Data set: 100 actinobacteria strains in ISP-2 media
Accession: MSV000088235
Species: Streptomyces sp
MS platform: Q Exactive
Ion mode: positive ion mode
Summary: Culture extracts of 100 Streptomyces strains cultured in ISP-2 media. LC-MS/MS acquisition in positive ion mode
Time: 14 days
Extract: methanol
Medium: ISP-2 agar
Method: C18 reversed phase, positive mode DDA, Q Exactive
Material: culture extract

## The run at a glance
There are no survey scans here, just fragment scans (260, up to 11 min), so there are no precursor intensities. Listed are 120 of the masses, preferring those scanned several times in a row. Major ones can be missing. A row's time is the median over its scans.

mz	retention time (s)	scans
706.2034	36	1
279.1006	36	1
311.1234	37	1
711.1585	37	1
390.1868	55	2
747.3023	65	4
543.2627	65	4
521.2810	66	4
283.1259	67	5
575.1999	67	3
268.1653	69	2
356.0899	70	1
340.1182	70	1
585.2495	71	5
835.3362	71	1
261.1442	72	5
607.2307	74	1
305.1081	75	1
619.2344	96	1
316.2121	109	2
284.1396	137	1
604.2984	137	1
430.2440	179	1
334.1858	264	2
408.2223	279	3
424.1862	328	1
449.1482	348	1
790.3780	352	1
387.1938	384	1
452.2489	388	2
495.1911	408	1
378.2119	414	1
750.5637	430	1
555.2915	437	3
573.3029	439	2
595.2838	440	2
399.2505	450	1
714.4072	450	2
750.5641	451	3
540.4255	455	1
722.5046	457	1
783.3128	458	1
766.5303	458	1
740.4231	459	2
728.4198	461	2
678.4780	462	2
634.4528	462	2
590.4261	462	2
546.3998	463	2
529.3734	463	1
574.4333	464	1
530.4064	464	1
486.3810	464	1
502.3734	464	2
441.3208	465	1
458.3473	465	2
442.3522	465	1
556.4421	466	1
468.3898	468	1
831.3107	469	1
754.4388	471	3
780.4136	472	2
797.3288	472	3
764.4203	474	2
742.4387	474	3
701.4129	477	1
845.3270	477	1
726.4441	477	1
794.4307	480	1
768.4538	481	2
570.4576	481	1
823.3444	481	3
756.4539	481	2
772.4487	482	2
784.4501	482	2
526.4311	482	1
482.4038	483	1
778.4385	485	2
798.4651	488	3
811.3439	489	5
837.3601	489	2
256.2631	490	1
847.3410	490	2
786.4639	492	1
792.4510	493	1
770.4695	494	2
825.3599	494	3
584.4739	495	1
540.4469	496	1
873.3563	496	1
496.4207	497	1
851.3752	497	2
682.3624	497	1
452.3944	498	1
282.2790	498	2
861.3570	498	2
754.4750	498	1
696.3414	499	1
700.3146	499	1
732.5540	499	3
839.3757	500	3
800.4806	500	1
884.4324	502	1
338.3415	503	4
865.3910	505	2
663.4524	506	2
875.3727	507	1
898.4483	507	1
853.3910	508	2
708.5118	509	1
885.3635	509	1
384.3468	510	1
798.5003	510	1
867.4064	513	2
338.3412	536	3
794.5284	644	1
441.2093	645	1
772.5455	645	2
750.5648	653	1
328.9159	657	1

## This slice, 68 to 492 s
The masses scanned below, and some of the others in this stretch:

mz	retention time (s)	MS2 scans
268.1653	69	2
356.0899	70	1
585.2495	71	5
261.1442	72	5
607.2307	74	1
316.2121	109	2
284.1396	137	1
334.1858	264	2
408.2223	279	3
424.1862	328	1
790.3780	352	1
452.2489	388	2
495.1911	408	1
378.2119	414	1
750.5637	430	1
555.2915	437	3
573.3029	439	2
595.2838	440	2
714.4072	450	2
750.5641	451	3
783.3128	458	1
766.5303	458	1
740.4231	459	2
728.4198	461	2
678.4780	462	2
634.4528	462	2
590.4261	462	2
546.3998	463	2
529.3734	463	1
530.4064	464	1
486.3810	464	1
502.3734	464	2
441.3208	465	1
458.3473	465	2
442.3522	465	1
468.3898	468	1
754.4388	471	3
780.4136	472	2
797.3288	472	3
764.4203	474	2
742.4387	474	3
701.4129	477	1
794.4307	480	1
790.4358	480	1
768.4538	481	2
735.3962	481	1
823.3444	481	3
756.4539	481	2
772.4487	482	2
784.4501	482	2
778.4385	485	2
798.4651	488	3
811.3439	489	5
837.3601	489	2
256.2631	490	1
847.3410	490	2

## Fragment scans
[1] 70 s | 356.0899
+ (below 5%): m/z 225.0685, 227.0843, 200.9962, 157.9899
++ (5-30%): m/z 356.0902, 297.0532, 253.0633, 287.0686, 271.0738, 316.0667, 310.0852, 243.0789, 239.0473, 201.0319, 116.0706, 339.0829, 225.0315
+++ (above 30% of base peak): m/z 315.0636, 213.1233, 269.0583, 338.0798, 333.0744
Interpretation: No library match. Ranked ion formulas (unconfirmed): C14H18N3O6S+ 0.20. Neutral losses: H2O to 338.0798. Fragments with one fitting formula: 116.0706 C5H10NO2+.

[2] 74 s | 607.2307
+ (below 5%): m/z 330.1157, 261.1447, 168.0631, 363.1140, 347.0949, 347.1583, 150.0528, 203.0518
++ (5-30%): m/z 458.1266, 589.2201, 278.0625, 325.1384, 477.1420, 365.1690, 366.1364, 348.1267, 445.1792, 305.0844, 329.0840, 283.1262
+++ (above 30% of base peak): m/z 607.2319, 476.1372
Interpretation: Ion formula probably C23H40N2NaO15+. Another ion of the same compound would help confirm this.
Peak formulas, by exact mass: 150.0528 C6H9NNaO2+ | 168.0631 C6H11NNaO3+ | 278.0625 C11H13NNaO6+ | 283.1262 C11H20N2NaO5+ | 330.1157 C12H21NNaO8+ | 347.1583 C16H24N2NaO5+ | 348.1267 C12H23NNaO9+ | 363.1140 C11H23O13+ | 365.1690 C16H26N2NaO6+ | 366.1364 C12H25NNaO10+ | 445.1792 C17H30N2NaO10+ | 458.1266 C17H25NNaO12+ | 476.1372 C17H27NNaO13+ | 589.2201 C23H38N2NaO14+ (loss of H2O) | 607.2319 C23H40N2NaO15+ (precursor)

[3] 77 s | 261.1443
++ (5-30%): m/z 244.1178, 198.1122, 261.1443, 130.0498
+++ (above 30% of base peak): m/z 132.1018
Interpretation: Composition C11H21N2O5+; not identified further. Likely class: Carboxylic acids and derivatives.
Peak formulas, by exact mass: 130.0498 C5H8NO3+ | 132.1018 C6H14NO2+ | 198.1122 C10H16NO3+ (loss of CH5NO2) | 244.1178 C11H18NO5+ (loss of NH3) | 261.1443 C11H21N2O5+ (precursor)

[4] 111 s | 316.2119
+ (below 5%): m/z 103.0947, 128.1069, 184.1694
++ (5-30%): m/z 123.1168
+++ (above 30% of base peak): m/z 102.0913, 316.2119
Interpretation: C16H30NO5+; most likely C16H29NO5 as [M+H]+. No structure assigned. Likely class: Fatty Acyls.
Ranked candidates for C16H29NO5 [M+H]+: COC(=O)CCC(=O)OCCN1C(C)(C)CC(O)CC1(C)C: 0.11 | CC1(C)CC(OC(=O)CCCC(=O)O)CC(C)(C)N1CCO (in silico): 0.03 | COC(=O)CCC(=O)OC1CC(C)(C)N(CCO)C(C)(C)C1 (in silico): 0.03 | something else: 0.83
Peak formulas, by exact mass: 102.0913 C5H12NO+ | 123.1168 C9H15+ | 316.2119 C16H30NO5+ (precursor)

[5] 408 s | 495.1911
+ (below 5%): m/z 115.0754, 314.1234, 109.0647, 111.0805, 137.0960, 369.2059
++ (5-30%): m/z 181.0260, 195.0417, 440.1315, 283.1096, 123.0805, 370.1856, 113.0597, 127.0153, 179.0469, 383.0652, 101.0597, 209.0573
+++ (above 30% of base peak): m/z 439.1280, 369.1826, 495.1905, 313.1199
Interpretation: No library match. No formula scored well. Neutral losses: C4H8 to 439.1280. Fragments with one fitting formula: 123.0805 C8H11O+.

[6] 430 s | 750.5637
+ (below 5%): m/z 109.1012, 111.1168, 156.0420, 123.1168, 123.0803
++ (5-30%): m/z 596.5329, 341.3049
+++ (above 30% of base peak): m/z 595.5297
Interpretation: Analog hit: PC 30:0 | [M+H]+ | delta +44.0262 | +C2H4O. (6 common, 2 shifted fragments) That gives C40H80NO9P ([M+H]+). The link is tentative.
Peak formulas, by exact mass: 109.1012 C8H13+ | 111.1168 C8H15+ | 123.1168 C9H15+ | 156.0420 C3H11NO4P+ | 595.5297 C37H71O5+

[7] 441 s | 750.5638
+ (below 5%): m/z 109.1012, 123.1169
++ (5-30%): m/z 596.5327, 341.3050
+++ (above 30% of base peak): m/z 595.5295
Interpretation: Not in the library, but it fragments like PC 30:0 offset by +44.0262 = +C2H4O. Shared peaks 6, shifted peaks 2. Likely C40H80NO9P, observed as [M+H]+. The formula is firmer than the structure.
Peak formulas, by exact mass: 109.1012 C8H13+ | 123.1169 C9H15+ | 595.5295 C37H71O5+

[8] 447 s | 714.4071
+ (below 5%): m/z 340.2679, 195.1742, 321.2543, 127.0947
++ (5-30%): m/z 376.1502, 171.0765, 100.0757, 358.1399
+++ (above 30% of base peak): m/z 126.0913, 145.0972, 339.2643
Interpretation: Composition C37H56N5O9+; not identified further. Likely class: Carboxylic acids and derivatives.
Peak formulas, by exact mass: 100.0757 C5H10NO+ | 126.0913 C7H12NO+ | 145.0972 C6H13N2O2+ | 171.0765 C7H11N2O3+ | 195.1742 C13H23O+ | 339.2643 C19H35N2O3+ | 358.1399 C18H20N3O5+ | 376.1502 C18H22N3O6+

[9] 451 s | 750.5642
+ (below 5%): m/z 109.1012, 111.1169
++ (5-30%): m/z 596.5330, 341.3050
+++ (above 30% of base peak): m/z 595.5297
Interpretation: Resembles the [M+H]+ spectrum of PC 30:0 (m/z 706.5381); the precursor differs by +C2H4O. (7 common, 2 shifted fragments) Formula C40H80NO9P, [M+H]+. Treat the relationship as a lead only.
Peak formulas, by exact mass: 109.1012 C8H13+ | 111.1169 C8H15+ | 595.5297 C37H71O5+

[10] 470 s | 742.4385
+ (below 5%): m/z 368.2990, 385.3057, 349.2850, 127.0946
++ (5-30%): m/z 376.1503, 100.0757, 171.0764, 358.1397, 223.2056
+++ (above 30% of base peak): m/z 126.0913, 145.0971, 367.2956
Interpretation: Ion formula probably C39H60N5O9+. Likely class: Carboxylic acids and derivatives.
Peak formulas, by exact mass: 100.0757 C5H10NO+ | 126.0913 C7H12NO+ | 145.0971 C6H13N2O2+ | 171.0764 C7H11N2O3+ | 223.2056 C15H27O+ | 358.1397 C18H20N3O5+ | 367.2956 C21H39N2O3+ | 376.1503 C18H22N3O6+

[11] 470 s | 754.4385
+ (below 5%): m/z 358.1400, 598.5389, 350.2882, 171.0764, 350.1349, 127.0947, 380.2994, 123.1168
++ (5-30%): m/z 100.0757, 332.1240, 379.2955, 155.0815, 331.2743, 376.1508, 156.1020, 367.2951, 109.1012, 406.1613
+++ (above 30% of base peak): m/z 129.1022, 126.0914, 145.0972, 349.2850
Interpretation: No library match. No formula scored well. Fragments with one fitting formula: 156.1020 C8H14NO2+, 155.0815 C7H11N2O2+, 145.0972 C6H13N2O2+, 126.0914 C7H12NO+, 109.1012 C8H13+.

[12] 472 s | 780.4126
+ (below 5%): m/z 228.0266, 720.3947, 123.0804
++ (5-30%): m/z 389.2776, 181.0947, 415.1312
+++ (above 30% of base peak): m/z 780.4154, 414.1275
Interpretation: Tentatively Nocardimicin B, CCCCCCCCCCCC(OC(=O)C(CCCCN(O)C(C)=O)NC(=O)c1coc(-c2ccccc2O)n1)C(C)C(=O)NC1CCCCN(O)C1=O or a related isomer (C39H59N5O10, [M+Na]+). Likely class: Carboxylic acids and derivatives.
Peak formulas, by exact mass: 181.0947 C7H14N2NaO2+ | 228.0266 C10H7NNaO4+ | 720.3947 C37H55N5NaO8+ (loss of C2H4O2) | 780.4154 C39H59N5NaO10+ (precursor)

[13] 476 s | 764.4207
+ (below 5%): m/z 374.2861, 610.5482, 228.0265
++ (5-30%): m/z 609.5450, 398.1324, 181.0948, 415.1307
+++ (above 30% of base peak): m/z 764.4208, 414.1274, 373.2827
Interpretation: C39H59N5NaO9+; most likely C39H59N5O9 as [M+Na]+. No structure assigned. Likely class: Carboxylic acids and derivatives.
Ranked candidates for C39H59N5O9 [M+Na]+: Nocardimicin C, CCCCCCCCCCCC(OC(=O)C(CCCCN(O)C(C)=O)NC(=O)c1coc(-c2ccccc2O)n1)C(C)C(=O)NC1CCCCNC1=O: 0.45 | something else: 0.55
Peak formulas, by exact mass: 181.0948 C7H14N2NaO2+ | 228.0265 C10H7NNaO4+ | 764.4208 C39H59N5NaO9+ (precursor)

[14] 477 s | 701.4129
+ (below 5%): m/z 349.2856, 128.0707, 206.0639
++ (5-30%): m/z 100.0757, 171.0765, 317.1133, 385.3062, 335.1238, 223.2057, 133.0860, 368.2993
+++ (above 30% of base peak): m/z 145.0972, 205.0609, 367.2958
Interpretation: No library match. No formula scored well. Fragments with one fitting formula: 171.0765 C7H11N2O3+, 145.0972 C6H13N2O2+, 133.0860 C6H13O3+, 100.0757 C5H10NO+.

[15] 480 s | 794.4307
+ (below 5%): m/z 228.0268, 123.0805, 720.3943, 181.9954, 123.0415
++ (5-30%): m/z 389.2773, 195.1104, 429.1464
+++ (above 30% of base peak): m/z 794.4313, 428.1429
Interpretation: Ion formula probably C40H61N5NaO10+. Likely class: Carboxylic acids and derivatives.
Ranked candidates for C40H61N5O10 [M+Na]+: Nocobactin NA-b, CCCCCCCCCCCC(OC(=O)C(CCCCN(O)C(C)=O)NC(=O)c1nc(-c2ccccc2O)oc1C)C(C)C(=O)NC1CCCCN(O)C1=O: 0.38 | CCCCCCCCCCCC(OC(=O)C(CCCCN(O)C(=O)CC)NC(=O)c1coc(-c2ccccc2O)n1)C(C)C(=O)NC1CCCCN(O)C1=O: 0.09 | something else: 0.53
Peak formulas, by exact mass: 123.0805 C8H11O+ | 195.1104 C8H16N2NaO2+ | 228.0268 C10H7NNaO4+ | 794.4313 C40H61N5NaO10+ (precursor)

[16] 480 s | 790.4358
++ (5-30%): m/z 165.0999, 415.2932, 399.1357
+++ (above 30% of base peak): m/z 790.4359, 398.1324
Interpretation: Ion formula probably C41H61N5NaO9+. Another ion of the same compound would help confirm this.
Peak formulas, by exact mass: 165.0999 C7H14N2NaO+ | 790.4359 C41H61N5NaO9+ (precursor)

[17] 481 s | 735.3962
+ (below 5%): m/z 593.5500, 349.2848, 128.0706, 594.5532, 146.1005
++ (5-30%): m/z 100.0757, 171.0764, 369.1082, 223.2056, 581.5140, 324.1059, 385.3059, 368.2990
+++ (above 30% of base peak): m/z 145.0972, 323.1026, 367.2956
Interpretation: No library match. No formula scored well. Fragments with one fitting formula: 171.0764 C7H11N2O3+, 145.0972 C6H13N2O2+.

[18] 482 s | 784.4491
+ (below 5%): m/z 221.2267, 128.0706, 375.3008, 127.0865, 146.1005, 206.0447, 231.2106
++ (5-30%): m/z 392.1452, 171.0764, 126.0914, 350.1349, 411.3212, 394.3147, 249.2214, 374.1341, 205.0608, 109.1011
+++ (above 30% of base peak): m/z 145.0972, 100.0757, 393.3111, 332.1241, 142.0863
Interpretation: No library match. No formula scored well. Fragments with one fitting formula: 171.0764 C7H11N2O3+, 145.0972 C6H13N2O2+, 142.0863 C7H12NO2+, 126.0914 C7H12NO+, 109.1011 C8H13+.

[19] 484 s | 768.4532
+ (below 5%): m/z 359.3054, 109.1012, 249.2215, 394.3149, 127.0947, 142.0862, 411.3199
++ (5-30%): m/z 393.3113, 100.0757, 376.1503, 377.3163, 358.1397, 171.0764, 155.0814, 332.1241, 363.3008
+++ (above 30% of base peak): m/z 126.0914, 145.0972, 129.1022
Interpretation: Ion formula probably C41H62N5O9+.
Peak formulas, by exact mass: 100.0757 C5H10NO+ | 109.1012 C8H13+ | 126.0914 C7H12NO+ | 129.1022 C6H13N2O+ | 145.0972 C6H13N2O2+ | 155.0814 C7H11N2O2+ | 171.0764 C7H11N2O3+ | 249.2215 C17H29O+ | 332.1241 C16H18N3O5+ | 358.1397 C18H20N3O5+ | 359.3054 C23H39N2O+ | 363.3008 C22H39N2O2+ | 376.1503 C18H22N3O6+ | 377.3163 C23H41N2O2+ | 393.3113 C23H41N2O3+

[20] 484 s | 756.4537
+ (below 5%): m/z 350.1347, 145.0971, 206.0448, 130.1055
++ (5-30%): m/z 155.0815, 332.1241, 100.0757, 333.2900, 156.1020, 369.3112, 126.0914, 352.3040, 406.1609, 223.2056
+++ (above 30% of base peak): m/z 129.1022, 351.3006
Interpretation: C40H62N5O9+; most likely C40H61N5O9 as [M+H]+. No structure assigned. Likely class: Carboxylic acids and derivatives.
Peak formulas, by exact mass: 100.0757 C5H10NO+ | 126.0914 C7H12NO+ | 129.1022 C6H13N2O+ | 145.0971 C6H13N2O2+ | 155.0815 C7H11N2O2+ | 156.1020 C8H14NO2+ | 223.2056 C15H27O+ | 332.1241 C16H18N3O5+ | 333.2900 C21H37N2O+ | 350.1347 C16H20N3O6+ | 351.3006 C21H39N2O2+ | 369.3112 C21H41N2O3+

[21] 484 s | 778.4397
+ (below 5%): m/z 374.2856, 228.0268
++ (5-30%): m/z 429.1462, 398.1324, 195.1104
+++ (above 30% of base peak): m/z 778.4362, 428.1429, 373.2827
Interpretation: Appears at about the same time as scan 20, and together they fit one molecule, C40H61N5O9, as [M+H]+ there and [M+Na]+ here. The ion is then C40H61N5NaO9+.
Peak formulas, by exact mass: 195.1104 C8H16N2NaO2+ | 228.0268 C10H7NNaO4+ | 778.4362 C40H61N5NaO9+ (precursor)

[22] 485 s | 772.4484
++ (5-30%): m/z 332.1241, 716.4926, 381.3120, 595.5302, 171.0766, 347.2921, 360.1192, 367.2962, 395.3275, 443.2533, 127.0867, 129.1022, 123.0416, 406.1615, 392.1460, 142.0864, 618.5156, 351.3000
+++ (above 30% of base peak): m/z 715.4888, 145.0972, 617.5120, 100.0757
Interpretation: Composition C40H62N5O10+; not identified further. Likely class: Carboxylic acids and derivatives.
Peak formulas, by exact mass: 100.0757 C5H10NO+ | 127.0867 C6H11N2O+ | 129.1022 C6H13N2O+ | 142.0864 C7H12NO2+ | 145.0972 C6H13N2O2+ | 171.0766 C7H11N2O3+ | 332.1241 C16H18N3O5+ | 347.2921 C18H39N2O4+ | 351.3000 C21H39N2O2+ | 360.1192 C17H18N3O6+ | 367.2962 C21H39N2O3+ | 381.3120 C22H41N2O3+ | 392.1460 C18H22N3O7+ | 395.3275 C23H43N2O3+ | 406.1615 C19H24N3O7+ | 443.2533 C25H35N2O5+

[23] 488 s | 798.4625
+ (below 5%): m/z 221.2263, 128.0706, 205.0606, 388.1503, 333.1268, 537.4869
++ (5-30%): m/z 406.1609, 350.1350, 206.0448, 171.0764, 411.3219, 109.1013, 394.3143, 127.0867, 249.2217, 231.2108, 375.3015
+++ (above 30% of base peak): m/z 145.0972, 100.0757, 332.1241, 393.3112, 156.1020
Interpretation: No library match. No formula scored well. Fragments with one fitting formula: 171.0764 C7H11N2O3+, 156.1020 C8H14NO2+, 145.0972 C6H13N2O2+, 127.0867 C6H11N2O+, 109.1013 C8H13+.

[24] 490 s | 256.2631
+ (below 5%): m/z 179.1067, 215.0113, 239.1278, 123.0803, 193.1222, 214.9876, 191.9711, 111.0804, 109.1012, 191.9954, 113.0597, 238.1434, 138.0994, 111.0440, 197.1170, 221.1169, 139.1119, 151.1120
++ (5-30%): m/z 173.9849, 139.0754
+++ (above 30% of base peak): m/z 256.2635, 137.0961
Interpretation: Ion formula probably C16H34NO+. This spectrum alone may not be enough to confirm it.

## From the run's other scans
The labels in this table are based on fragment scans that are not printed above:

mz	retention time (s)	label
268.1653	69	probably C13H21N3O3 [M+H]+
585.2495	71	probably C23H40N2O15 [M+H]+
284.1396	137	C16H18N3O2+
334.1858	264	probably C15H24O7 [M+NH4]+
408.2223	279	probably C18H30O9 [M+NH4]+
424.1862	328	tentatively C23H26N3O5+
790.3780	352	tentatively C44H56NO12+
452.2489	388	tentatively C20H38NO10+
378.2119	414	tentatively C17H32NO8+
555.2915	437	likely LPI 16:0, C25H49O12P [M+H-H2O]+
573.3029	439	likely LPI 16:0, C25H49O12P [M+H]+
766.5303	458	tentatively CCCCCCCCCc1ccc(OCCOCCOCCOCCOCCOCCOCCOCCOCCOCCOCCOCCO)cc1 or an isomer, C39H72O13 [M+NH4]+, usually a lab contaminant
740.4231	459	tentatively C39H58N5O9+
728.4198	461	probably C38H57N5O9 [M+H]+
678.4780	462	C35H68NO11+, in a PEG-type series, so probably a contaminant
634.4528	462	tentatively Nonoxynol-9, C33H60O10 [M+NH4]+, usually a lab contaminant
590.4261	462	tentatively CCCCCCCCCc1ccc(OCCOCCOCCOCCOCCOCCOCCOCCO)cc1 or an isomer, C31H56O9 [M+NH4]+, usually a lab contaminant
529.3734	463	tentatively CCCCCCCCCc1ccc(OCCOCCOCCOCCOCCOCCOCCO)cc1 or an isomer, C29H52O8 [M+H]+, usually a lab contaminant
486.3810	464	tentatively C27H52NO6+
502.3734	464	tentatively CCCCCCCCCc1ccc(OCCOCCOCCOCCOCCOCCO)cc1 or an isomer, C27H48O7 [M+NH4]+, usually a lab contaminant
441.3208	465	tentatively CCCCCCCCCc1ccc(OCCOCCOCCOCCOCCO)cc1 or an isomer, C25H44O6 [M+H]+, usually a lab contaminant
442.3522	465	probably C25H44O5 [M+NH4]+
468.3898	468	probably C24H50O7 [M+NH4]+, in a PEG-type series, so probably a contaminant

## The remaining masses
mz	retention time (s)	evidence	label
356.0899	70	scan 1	unknown
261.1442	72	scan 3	C11H21N2O5+
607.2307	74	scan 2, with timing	probably [M+Na]+ of the molecule that gives 585.2495 (C23H40N2O15)
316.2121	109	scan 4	probably C16H29NO5 [M+H]+
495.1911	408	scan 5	unknown
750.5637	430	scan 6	probably C40H80NO9P [M+H]+
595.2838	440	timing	probably [M+Na]+ of the molecule that gives 573.3029 (likely LPI 16:0)
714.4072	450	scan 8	C37H56N5O9+
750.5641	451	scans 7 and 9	probably C40H80NO9P [M+H]+
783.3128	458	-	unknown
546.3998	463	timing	probably [M+NH4]+ of the molecule that gives 529.3734 (tentatively CCCCCCCCCc1ccc(OCCOCCOCCOCCOCCOCCOCCO)cc1 or an isomer), usually a lab contaminant
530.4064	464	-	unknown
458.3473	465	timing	probably [M+NH4]+ of the molecule that gives 441.3208 (tentatively CCCCCCCCCc1ccc(OCCOCCOCCOCCOCCO)cc1 or an isomer), usually a lab contaminant
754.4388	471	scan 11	unknown
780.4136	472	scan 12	tentatively Nocardimicin B or an isomer, C39H59N5O10 [M+Na]+
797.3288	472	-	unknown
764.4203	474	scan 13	probably C39H59N5O9 [M+Na]+
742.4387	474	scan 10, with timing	probably [M+H]+ of the molecule that gives 764.4203 (C39H59N5O9)
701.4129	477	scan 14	unknown
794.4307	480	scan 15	tentatively C40H61N5NaO10+
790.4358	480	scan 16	tentatively C41H61N5NaO9+
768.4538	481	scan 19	tentatively C41H62N5O9+
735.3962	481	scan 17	unknown
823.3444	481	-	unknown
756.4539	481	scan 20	probably C40H61N5O9 [M+H]+
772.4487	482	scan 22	C40H62N5O10+
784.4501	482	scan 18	unknown
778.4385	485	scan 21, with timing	probably [M+Na]+ of the molecule that gives 756.4539 (C40H61N5O9)
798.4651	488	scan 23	unknown
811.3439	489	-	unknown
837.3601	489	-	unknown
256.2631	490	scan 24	tentatively C16H34NO+
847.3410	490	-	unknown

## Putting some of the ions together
- At 71 s, 2 masses probably come from one molecule, C23H40N2O15: 585.2495 [M+H]+ and 607.2307 [M+Na]+.
- At 439 s, 2 masses probably come from one molecule, likely LPI 16:0 (C25H49O12P): 573.3029 [M+H]+ and 595.2838 [M+Na]+.
- At 463 s, 2 masses probably come from one molecule, tentatively CCCCCCCCCc1ccc(OCCOCCOCCOCCOCCOCCOCCO)cc1 or an isomer (C29H52O8), usually a lab contaminant: 529.3734 [M+H]+ and 546.3998 [M+NH4]+.
- At 465 s, 2 masses probably come from one molecule, tentatively CCCCCCCCCc1ccc(OCCOCCOCCOCCOCCO)cc1 or an isomer (C25H44O6), usually a lab contaminant: 441.3208 [M+H]+ and 458.3473 [M+NH4]+.
- At 474 s, 2 masses probably come from one molecule, C39H59N5O9: 764.4203 [M+Na]+ and 742.4387 [M+H]+.
- At 481 s, 2 masses probably come from one molecule, C40H61N5O9: 756.4539 [M+H]+ and 778.4385 [M+Na]+.